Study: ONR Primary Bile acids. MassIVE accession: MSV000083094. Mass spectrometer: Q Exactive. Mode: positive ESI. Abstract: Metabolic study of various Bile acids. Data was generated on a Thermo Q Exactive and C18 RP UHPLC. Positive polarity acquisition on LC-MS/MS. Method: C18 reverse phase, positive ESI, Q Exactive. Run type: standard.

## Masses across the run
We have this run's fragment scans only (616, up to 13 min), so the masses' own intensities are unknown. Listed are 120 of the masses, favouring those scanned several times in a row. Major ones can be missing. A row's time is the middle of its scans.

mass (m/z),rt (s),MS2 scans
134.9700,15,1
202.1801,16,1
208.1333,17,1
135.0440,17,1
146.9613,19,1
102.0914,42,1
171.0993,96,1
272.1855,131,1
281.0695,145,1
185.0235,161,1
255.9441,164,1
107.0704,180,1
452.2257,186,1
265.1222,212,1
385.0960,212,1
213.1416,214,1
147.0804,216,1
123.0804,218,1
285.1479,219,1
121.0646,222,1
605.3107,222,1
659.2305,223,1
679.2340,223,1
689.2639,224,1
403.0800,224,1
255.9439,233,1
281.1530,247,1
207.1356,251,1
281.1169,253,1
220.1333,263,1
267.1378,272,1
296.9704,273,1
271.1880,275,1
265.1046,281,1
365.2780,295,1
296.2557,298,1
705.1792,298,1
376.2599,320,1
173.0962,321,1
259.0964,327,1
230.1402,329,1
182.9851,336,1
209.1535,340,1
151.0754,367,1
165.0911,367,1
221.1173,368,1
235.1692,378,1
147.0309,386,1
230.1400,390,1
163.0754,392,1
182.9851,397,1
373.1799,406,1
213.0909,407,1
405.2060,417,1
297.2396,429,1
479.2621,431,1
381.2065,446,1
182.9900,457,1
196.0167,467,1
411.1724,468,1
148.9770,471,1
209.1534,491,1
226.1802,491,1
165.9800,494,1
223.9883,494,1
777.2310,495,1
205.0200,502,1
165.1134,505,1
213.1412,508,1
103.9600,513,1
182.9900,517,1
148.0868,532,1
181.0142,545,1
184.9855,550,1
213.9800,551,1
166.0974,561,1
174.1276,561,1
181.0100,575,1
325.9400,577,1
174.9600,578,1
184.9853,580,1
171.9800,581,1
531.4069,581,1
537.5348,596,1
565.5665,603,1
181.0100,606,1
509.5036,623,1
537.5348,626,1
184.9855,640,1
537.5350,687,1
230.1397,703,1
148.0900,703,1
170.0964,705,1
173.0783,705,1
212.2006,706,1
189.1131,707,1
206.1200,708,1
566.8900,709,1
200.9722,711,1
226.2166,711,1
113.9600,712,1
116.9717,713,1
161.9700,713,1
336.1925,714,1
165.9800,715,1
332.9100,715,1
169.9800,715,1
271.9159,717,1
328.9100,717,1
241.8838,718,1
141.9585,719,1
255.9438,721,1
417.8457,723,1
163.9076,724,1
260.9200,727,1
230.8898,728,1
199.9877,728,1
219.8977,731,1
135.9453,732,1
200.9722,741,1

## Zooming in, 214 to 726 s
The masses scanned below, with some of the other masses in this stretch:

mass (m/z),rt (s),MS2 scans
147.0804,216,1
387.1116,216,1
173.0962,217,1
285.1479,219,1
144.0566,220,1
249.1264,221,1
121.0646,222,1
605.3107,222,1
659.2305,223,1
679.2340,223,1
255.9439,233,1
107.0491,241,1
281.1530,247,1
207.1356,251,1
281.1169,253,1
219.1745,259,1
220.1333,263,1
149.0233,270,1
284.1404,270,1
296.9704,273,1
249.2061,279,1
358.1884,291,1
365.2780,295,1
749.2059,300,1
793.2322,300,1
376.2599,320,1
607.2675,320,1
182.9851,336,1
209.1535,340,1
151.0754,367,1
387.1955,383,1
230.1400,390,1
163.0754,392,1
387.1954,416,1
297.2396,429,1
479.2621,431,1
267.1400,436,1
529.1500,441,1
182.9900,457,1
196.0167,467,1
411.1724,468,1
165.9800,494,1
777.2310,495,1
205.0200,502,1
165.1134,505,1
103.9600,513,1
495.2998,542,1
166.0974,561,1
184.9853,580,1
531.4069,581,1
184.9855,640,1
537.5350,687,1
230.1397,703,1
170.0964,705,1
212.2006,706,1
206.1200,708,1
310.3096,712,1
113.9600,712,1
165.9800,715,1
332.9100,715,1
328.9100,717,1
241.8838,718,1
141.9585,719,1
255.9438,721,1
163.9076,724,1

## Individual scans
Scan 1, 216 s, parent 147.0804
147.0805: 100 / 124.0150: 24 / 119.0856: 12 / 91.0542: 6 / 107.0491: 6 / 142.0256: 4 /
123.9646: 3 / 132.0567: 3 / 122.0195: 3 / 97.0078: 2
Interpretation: The ion is C10H11O+.

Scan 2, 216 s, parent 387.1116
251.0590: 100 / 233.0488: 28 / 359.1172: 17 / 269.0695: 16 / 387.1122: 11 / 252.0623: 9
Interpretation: Mass differences fit CO to 359.1172. Ranked ion formulas (unconfirmed): C17H23O8S+ 0.56. If right, neutral C17H22O8S, [M+H]+. If C17H23O8S+: assigned product ions: 359.1172 C16H23O7S+, 269.0695 C9H17O7S+, 251.0590 C9H15O6S+, 233.0488 C9H13O5S+. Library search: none.

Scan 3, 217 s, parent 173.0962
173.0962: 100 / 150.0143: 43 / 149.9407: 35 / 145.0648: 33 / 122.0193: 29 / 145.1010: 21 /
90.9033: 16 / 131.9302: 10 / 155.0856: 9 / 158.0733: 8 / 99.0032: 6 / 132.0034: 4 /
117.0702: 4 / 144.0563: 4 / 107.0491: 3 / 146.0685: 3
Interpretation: The ion is C12H13O+.

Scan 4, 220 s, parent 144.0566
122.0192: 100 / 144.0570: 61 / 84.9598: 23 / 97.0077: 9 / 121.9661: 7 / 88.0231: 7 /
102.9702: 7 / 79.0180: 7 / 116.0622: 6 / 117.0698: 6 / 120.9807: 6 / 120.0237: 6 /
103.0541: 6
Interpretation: No confident formula. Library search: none.

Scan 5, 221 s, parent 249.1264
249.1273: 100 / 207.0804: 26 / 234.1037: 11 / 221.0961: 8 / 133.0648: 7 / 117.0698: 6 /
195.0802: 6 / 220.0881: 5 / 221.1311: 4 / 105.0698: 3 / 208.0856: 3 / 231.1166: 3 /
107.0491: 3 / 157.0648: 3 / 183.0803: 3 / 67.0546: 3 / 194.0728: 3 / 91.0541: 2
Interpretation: Mass differences fit H2O to 231.1166, CO to 221.1311, C2H4 to 221.0961, C3H6 to 207.0804. Ranked ion formulas (unconfirmed): C18H17O+ 0.84; C10H21N2O3S+ 0.16. If C18H17O+: assigned product ions: 231.1166 C18H15+, 221.0961 C16H13O+, 207.0804 C15H11O+, 195.0802 C14H11O+, 183.0803 C13H11O+, 157.0648 C11H9O+, 133.0648 C9H9O+, 117.0698 C9H9+, 107.0491 C7H7O+, 105.0698 C8H9+, 91.0541 C7H7+, 67.0546 C5H7+. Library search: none. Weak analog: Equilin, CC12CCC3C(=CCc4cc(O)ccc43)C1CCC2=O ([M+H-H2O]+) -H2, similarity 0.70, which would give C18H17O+.

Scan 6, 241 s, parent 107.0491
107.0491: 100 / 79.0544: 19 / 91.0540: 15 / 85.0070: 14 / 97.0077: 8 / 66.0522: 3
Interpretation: The ion is C7H7O+.

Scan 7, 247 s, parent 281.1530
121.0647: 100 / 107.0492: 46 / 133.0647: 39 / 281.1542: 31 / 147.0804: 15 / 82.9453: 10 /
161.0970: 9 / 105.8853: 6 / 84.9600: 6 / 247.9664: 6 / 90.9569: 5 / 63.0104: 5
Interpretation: Tentative composition C19H21O2+.
Assigned peaks: 107.0492: C7H7O+ loss of C12H14O; 121.0647: C8H9O+ loss of C11H12O; 133.0647: C9H9O+ loss of C10H12O; 147.0804: C10H11O+ loss of C9H10O; 161.0970: C11H13O+ loss of C8H8O; 281.1542: precursor

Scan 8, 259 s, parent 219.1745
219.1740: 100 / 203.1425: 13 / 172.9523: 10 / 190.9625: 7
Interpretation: The ion is C15H23O+.

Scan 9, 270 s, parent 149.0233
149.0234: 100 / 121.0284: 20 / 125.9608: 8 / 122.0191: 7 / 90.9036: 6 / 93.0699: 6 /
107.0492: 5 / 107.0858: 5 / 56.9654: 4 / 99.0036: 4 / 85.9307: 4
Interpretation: Tentative composition C8H5O3+.

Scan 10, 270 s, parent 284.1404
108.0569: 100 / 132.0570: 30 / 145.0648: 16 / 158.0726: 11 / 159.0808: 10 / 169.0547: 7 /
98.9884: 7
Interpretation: Ranked ion formulas (unconfirmed): C16H18N3O2+ 0.18; C15H23ClNO2+ 0.09. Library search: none.

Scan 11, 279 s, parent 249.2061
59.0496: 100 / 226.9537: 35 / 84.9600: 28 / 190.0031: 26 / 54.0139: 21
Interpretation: Tentative composition C13H29O4+.

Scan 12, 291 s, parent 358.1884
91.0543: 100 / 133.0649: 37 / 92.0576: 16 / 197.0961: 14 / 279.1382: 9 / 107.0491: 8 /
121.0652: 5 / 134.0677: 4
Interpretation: No confident formula. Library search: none.

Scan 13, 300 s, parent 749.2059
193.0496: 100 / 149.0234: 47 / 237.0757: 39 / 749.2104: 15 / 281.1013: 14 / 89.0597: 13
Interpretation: Likely formula C36H38O16 ([M+Na]+, ion C36H38NaO16+). This ion alone may not settle the call.
Assigned peaks: 89.0597: C4H9O2+; 149.0234: C8H5O3+; 193.0496: C10H9O4+; 237.0757: C12H13O5+; 281.1013: C14H17O6+; 749.2104: precursor

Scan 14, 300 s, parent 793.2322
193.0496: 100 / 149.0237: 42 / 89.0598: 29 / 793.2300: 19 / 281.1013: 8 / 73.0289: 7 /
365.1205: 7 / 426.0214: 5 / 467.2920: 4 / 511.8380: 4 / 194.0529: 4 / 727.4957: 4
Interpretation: Likely formula C38H42O17 ([M+Na]+, ion C38H42NaO17+).
Assigned peaks: 73.0289: C3H5O2+; 89.0598: C4H9O2+; 149.0237: C8H5O3+; 193.0496: C10H9O4+; 281.1013: C14H17O6+; 365.1205: C16H22NaO8+; 793.2300: precursor

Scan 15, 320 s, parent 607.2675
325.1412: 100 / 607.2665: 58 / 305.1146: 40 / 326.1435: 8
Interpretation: Tentative composition C36H40NaO7+.
Assigned peaks: 305.1146: C18H18NaO3+; 325.1412: C18H22NaO4+; 607.2665: precursor

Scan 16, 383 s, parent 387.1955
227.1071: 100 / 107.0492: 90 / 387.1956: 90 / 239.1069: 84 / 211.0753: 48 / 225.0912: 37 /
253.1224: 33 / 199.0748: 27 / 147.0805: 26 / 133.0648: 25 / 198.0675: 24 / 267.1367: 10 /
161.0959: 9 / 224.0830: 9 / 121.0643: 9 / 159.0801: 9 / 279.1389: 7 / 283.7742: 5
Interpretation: Ranked ion formulas (unconfirmed): C26H27O3+ 0.89. If C26H27O3+: peaks explained: 279.1389 C19H19O2+, 253.1224 C17H17O2+, 239.1069 C16H15O2+, 227.1071 C15H15O2+, 225.0912 C15H13O2+, 211.0753 C14H11O2+, 199.0748 C13H11O2+, 161.0959 C11H13O+, 159.0801 C11H11O+, 147.0805 C10H11O+, 133.0648 C9H9O+, 121.0643 C8H9O+, 107.0492 C7H7O+. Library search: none.

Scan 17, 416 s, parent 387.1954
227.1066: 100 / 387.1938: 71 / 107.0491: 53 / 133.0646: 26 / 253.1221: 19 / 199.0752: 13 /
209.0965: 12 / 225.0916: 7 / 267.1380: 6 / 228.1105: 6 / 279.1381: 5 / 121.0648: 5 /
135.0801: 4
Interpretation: Ranked ion formulas (unconfirmed): C26H27O3+ 0.82. If C26H27O3+: assigned ions: 279.1381 C19H19O2+, 267.1380 C18H19O2+, 253.1221 C17H17O2+, 227.1066 C15H15O2+, 225.0916 C15H13O2+, 209.0965 C15H13O+, 199.0752 C13H11O2+, 135.0801 C9H11O+, 133.0646 C9H9O+, 121.0648 C8H9O+, 107.0491 C7H7O+. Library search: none.

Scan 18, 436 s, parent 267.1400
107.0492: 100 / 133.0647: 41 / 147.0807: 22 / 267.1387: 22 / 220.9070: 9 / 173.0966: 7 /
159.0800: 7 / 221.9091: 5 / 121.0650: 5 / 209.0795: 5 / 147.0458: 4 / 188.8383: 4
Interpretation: Tentative composition C18H19O2+.
Possible structures for C18H22O4 [M+H-2H2O]+ (probability): Enterodiol, OCC(Cc1cccc(O)c1)C(CO)Cc1cccc(O)c1, p=20%; something else, p=80%
Assigned peaks: 107.0492: C7H7O+ loss of C11H12O; 121.0650: C8H9O+ loss of C10H10O; 133.0647: C9H9O+ loss of C9H10O; 147.0807: C10H11O+ loss of C8H8O; 159.0800: C11H11O+ loss of C7H8O; 173.0966: C12H13O+ loss of C6H6O; 267.1387: precursor

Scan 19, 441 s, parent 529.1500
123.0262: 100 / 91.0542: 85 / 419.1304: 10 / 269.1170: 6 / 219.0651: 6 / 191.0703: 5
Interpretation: No confident formula. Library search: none.

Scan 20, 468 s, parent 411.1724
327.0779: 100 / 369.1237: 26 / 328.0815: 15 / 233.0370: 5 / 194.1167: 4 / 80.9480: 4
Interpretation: Likely formula C24H27O4P ([M+H]+, ion C24H28O4P+). Likely class: Organic phosphoric acids and derivatives.
Possible structures for C24H27O4P [M+H]+ (probability): Bis(2-isopropylphenyl) phenyl phosphate, CC(C)c1ccccc1OP(=O)(Oc1ccccc1)Oc1ccccc1C(C)C, p=18%; something else, p=82%
Assigned peaks: 233.0370: C12H10O3P+ loss of C12H18O; 327.0779: C18H16O4P+ loss of C6H12; 369.1237: C21H22O4P+ loss of C3H6

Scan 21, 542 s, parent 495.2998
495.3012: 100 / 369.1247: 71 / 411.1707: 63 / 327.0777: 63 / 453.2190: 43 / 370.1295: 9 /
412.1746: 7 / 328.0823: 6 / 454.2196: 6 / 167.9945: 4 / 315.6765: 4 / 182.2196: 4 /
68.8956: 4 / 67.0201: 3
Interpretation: The ion is C29H45NaO3P+. This ion alone may not settle the call. Some main peaks are unassigned, so the spectrum may be mixed.

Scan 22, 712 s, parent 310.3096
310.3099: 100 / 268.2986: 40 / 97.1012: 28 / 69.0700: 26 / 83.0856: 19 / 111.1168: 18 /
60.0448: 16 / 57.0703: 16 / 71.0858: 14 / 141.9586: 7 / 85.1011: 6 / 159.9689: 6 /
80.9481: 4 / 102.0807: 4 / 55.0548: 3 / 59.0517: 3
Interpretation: The ion is C20H40NO+.
Assigned peaks: 55.0548: C4H7+; 57.0703: C4H9+; 60.0448: C2H6NO+; 69.0700: C5H9+; 71.0858: C5H11+; 83.0856: C6H11+; 85.1011: C6H13+; 97.1012: C7H13+; 111.1168: C8H15+ loss of C12H25NO; 310.3099: precursor

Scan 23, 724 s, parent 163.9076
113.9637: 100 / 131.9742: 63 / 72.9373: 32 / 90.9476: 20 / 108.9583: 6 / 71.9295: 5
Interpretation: Likely inorganic or metal-containing ion.

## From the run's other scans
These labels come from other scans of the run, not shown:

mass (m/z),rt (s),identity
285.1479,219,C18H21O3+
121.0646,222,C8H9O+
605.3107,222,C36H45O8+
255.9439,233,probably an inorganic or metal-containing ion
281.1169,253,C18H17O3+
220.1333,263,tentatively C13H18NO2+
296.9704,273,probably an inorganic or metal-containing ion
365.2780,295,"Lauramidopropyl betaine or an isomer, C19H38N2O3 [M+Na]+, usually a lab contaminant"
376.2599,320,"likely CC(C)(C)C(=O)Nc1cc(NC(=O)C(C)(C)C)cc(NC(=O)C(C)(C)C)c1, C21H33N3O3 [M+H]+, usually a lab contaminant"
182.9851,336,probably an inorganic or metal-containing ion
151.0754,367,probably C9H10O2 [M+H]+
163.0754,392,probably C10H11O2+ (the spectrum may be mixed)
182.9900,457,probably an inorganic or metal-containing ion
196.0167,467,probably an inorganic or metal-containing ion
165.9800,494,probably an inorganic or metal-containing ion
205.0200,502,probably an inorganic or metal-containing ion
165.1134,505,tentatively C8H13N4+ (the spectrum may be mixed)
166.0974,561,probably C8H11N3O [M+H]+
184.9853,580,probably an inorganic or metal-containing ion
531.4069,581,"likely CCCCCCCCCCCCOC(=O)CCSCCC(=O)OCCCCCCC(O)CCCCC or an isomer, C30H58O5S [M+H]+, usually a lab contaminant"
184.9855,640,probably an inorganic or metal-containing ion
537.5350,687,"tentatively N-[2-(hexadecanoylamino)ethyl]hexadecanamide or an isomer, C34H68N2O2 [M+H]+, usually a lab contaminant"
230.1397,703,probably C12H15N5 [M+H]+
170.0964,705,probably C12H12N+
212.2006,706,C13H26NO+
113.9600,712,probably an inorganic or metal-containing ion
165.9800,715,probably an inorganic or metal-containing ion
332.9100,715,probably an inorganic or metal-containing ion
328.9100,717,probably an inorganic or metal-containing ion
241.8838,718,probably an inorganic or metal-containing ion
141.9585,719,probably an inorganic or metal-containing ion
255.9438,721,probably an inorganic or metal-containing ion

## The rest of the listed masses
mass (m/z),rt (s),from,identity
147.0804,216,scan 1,probably C10H11O+
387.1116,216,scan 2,unknown
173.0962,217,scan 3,probably C12H13O+
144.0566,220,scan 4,unknown
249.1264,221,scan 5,unknown
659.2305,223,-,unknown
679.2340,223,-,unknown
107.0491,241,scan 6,probably C7H7O+
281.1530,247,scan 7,tentatively C19H21O2+
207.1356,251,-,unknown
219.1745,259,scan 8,probably C15H23O+
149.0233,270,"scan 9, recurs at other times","tentatively C8H5O3+ (perhaps background, or a peak's tail)"
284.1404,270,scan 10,unknown
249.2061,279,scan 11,tentatively C13H29O4+
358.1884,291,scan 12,unknown
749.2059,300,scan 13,probably C36H38O16 [M+Na]+
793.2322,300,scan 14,probably C38H42O17 [M+Na]+
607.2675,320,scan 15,tentatively C36H40NaO7+
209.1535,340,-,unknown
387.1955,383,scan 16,unknown
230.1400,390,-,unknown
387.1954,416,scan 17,unknown
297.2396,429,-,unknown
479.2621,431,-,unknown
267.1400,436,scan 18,tentatively C18H19O2+
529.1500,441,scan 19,unknown
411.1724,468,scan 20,probably C24H27O4P [M+H]+
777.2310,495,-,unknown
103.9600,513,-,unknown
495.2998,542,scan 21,probably C29H45NaO3P+ (the spectrum may be mixed)
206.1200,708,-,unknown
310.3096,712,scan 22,C20H40NO+
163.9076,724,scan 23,probably an inorganic or metal-containing ion